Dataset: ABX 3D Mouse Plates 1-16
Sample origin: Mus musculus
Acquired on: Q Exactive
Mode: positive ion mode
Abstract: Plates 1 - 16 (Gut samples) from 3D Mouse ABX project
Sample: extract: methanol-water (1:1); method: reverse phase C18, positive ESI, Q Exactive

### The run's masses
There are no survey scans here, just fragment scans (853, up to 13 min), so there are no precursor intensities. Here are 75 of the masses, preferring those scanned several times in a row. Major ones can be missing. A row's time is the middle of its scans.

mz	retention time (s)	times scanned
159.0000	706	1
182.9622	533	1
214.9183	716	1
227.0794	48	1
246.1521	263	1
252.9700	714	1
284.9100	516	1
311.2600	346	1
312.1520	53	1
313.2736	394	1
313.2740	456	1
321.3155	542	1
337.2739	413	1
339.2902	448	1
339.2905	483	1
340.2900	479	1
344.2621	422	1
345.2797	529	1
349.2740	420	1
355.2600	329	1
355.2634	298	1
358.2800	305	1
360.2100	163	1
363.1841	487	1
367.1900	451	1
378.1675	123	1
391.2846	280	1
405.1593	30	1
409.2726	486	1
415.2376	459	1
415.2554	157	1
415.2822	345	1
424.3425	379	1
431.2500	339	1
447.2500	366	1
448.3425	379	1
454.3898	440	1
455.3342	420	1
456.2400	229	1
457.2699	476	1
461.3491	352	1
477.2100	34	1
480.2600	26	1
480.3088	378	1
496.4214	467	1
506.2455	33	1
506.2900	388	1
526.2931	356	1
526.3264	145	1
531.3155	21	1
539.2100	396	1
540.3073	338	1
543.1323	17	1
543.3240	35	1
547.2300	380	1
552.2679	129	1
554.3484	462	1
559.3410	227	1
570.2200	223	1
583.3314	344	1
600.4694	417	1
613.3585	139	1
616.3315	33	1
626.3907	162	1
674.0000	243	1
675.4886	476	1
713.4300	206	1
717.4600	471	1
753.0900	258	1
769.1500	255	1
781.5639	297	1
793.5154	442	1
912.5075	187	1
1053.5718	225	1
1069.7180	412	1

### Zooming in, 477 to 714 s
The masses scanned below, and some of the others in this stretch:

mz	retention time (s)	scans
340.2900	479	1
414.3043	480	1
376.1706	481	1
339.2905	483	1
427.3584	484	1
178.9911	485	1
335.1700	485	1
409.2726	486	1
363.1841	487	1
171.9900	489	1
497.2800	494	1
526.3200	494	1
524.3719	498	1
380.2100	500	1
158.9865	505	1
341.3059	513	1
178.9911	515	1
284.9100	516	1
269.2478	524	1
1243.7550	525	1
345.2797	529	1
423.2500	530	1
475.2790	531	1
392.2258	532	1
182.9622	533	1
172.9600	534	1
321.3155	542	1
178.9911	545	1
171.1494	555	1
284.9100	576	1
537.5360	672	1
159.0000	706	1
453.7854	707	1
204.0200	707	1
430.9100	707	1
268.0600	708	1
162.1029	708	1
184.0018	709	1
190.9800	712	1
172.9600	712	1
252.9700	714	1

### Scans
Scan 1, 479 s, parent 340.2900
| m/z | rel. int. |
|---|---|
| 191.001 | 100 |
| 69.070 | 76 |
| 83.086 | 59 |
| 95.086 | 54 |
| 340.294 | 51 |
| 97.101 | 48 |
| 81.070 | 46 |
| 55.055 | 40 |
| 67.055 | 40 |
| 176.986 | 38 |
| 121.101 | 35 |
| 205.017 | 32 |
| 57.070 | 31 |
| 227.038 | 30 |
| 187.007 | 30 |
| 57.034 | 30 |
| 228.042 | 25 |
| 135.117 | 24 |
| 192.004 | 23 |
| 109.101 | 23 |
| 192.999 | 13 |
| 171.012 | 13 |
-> Low-mass fragments fit 135.117 C10H15+, 121.101 C9H13+, 109.101 C8H13+, 97.101 C7H13+, 95.086 C7H11+, 83.086 C6H11+, 81.070 C6H9+, 69.070 C5H9+, 67.055 C5H7+, 57.070 C4H9+, 57.034 C3H5O+, 55.055 C4H7+.

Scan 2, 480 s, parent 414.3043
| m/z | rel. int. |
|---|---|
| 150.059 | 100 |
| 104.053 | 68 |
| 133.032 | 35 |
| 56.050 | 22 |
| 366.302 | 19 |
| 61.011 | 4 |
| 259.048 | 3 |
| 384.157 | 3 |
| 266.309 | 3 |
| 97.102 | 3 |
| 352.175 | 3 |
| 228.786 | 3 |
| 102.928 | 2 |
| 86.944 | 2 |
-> Probably FA 18:1 amide of methionine, C23H43NO3S, as [M+H]+. Confidence 0.79.
Fragment ions: 56.050 = C3H6N+ | 104.053 = C4H10NS+ | 133.032 = C5H9O2S+ | 150.059 = C5H12NO2S+ | 366.302 = C22H40NO3+ loss of CH4S

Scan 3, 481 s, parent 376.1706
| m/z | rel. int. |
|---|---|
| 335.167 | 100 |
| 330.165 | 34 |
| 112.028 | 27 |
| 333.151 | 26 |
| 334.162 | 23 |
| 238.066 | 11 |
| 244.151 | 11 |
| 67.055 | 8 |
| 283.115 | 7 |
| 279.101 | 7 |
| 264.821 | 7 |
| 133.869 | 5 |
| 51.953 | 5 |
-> Losses from the precursor: CH2O2 to 330.165. Low-mass fragments fit 67.055 C5H7+.

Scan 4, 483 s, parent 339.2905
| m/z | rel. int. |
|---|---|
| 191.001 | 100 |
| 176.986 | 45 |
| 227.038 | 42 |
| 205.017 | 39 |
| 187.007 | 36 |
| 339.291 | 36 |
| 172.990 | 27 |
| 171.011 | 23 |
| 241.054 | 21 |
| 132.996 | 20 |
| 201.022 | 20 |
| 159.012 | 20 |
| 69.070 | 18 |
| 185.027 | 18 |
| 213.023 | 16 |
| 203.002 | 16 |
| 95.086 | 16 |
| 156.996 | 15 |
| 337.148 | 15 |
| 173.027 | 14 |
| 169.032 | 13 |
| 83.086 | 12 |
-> Best ion formula, uncertain: C21H39O3+. This scan alone may not settle the call. Some main peaks are unassigned, so the spectrum may be mixed.

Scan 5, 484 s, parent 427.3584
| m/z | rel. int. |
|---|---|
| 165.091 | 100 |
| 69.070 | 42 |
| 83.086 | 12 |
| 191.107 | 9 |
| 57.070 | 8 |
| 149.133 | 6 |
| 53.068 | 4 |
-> C29H47O2+; most likely C29H46O2 as [M+H]+. No structure assigned. Confidence 0.86.
Candidates for C29H46O2 [M+H]+, with the chance of each: CC(C)=CCCC(C)=CCCC(C)CCCC1(C)CCc2c(C)c(O)c(C)c(C)c2O1 48% | something else 52%
Fragment ions: 57.070 = C4H9+ | 69.070 = C5H9+ | 83.086 = C6H11+ | 149.133 = C11H17+ | 165.091 = C10H13O2+ | 191.107 = C12H15O2+

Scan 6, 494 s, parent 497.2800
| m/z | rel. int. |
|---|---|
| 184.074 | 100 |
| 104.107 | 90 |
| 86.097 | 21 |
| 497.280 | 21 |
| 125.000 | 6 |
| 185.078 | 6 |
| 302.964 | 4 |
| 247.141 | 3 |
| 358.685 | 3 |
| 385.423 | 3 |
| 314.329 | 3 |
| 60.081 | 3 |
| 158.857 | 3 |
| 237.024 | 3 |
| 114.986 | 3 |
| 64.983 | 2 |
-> Low-mass fragments fit 104.107 C5H14NO+, 86.097 C5H12N+. Possible markers: 104.107 (choline).

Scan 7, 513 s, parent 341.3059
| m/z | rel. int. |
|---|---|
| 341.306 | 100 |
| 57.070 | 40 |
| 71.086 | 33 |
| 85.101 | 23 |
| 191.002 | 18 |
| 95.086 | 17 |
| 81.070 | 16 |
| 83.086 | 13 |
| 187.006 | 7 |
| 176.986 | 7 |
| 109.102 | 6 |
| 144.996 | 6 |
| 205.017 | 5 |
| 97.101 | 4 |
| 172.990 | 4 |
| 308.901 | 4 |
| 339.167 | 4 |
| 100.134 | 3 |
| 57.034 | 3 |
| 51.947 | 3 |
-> Probably MG 18:0, C21H42O4, as [M+H-H2O]+. Confidence 0.71.
Fragment ions: 57.034 = C3H5O+ | 57.070 = C4H9+ | 71.086 = C5H11+ | 81.070 = C6H9+ | 83.086 = C6H11+ | 85.101 = C6H13+ | 95.086 = C7H11+ | 97.101 = C7H13+ | 109.102 = C8H13+ | 341.306 = C21H41O3+ (precursor)

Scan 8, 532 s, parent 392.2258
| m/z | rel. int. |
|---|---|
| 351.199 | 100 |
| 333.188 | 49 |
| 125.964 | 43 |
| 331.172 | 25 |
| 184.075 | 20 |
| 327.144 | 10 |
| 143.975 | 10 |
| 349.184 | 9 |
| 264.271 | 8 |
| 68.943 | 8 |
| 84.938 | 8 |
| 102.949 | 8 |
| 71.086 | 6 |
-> Tentative formulas, best first: C22H34NO3S+, score 0.87. If right, neutral C22H33NO3S, [M+H]+. Assuming C22H34NO3S+: fragments: 351.199 C20H31O3S+, 349.184 C20H29O3S+, 333.188 C20H29O2S+, 331.172 C20H27O2S+, 184.075 C12H10NO+, 143.975 C4H2NO3S+, 125.964 C4NO2S+, 71.086 C5H11+.

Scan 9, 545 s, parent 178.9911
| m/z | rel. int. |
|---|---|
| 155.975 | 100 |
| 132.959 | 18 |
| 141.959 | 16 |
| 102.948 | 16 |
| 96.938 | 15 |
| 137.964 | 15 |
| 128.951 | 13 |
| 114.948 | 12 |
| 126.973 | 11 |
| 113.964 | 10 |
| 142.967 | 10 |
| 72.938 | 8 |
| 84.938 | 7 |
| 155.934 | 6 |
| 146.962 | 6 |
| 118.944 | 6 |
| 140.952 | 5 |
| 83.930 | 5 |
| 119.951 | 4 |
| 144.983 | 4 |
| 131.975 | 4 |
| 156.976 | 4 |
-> Likely inorganic or metal-containing ion. Confidence 0.80.

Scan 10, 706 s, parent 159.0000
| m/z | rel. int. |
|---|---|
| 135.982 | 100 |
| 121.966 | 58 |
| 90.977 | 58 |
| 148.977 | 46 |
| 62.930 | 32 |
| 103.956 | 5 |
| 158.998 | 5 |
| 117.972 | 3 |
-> Likely inorganic or metal-containing ion. Confidence 0.80.

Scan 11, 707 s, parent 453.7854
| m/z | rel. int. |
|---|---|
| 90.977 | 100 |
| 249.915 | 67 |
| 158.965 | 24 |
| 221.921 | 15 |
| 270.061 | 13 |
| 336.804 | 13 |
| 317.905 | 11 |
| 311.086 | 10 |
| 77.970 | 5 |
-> Likely inorganic or metal-containing ion. Confidence 0.80.

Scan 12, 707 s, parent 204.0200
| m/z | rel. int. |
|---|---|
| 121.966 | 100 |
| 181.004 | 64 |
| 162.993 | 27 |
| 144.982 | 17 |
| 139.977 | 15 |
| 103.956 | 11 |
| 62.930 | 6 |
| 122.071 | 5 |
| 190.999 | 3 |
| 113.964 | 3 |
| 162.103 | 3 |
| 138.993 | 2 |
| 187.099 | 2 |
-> Likely metal adduct ion. Confidence 0.71.

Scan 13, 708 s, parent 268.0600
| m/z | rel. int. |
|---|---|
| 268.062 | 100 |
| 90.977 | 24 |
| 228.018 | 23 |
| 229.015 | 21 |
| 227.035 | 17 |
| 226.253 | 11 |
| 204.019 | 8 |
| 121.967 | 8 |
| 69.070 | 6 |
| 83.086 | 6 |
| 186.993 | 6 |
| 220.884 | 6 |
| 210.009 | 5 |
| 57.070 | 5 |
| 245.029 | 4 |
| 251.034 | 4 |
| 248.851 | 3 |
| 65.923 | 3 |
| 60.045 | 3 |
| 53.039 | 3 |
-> Probably not a sample metabolite as such: iron adduct ion, FeC9H16N4O2+. Confidence 0.74.

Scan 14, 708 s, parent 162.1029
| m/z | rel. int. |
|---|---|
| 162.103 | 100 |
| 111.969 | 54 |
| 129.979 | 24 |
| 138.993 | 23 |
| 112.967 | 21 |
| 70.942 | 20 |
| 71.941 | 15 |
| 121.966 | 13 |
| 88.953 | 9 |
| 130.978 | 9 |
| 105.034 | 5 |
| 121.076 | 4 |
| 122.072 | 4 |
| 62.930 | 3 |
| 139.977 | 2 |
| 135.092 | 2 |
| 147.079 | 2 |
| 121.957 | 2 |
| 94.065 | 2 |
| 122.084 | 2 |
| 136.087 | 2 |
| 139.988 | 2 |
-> Ion formula C9H12N3+; adduct and structure open. This scan alone may not settle the call. Some main peaks are unassigned, so the spectrum may be mixed.

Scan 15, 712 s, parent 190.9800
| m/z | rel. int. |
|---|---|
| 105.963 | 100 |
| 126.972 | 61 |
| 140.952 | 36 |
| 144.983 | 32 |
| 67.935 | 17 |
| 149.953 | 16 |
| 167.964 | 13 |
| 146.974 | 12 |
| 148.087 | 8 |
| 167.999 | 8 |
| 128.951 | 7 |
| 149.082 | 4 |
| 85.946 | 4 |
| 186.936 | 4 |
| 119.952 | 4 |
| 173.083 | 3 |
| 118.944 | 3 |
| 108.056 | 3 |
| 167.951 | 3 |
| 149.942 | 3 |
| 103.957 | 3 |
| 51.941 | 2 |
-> Likely inorganic or metal-containing ion. Confidence 0.80.

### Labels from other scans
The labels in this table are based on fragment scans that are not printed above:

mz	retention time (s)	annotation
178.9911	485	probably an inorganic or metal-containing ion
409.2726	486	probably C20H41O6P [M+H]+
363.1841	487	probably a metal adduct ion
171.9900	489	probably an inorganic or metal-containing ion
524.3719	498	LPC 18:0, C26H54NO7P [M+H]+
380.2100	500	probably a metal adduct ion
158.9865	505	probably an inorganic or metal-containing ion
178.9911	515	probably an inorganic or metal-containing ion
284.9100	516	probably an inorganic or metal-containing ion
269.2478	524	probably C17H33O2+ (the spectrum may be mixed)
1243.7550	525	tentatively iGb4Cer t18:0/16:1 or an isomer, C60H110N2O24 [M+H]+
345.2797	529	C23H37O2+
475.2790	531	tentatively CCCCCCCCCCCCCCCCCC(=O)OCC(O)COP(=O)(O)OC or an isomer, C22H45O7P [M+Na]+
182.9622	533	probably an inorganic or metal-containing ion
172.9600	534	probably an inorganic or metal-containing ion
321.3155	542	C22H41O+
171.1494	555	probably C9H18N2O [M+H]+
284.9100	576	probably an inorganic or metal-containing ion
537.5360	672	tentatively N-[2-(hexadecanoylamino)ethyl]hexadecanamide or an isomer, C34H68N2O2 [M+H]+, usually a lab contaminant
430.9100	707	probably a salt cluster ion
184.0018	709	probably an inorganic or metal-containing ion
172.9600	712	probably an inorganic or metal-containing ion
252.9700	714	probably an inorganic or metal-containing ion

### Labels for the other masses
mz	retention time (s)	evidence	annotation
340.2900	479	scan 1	unassigned
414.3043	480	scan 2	likely FA 18:1 amide of methionine, C23H43NO3S [M+H]+
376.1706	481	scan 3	unassigned
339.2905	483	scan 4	tentatively C21H39O3+ (the spectrum may be mixed)
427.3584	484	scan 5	probably C29H46O2 [M+H]+
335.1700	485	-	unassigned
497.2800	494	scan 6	unassigned
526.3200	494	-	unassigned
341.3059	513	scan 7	likely MG 18:0, C21H42O4 [M+H-H2O]+
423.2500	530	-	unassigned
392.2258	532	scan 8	unassigned
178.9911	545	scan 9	probably an inorganic or metal-containing ion
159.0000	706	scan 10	probably an inorganic or metal-containing ion
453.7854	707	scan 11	probably an inorganic or metal-containing ion
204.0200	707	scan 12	probably a metal adduct ion
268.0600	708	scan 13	probably an iron adduct ion
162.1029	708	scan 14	probably C9H12N3+ (the spectrum may be mixed)
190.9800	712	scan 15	probably an inorganic or metal-containing ion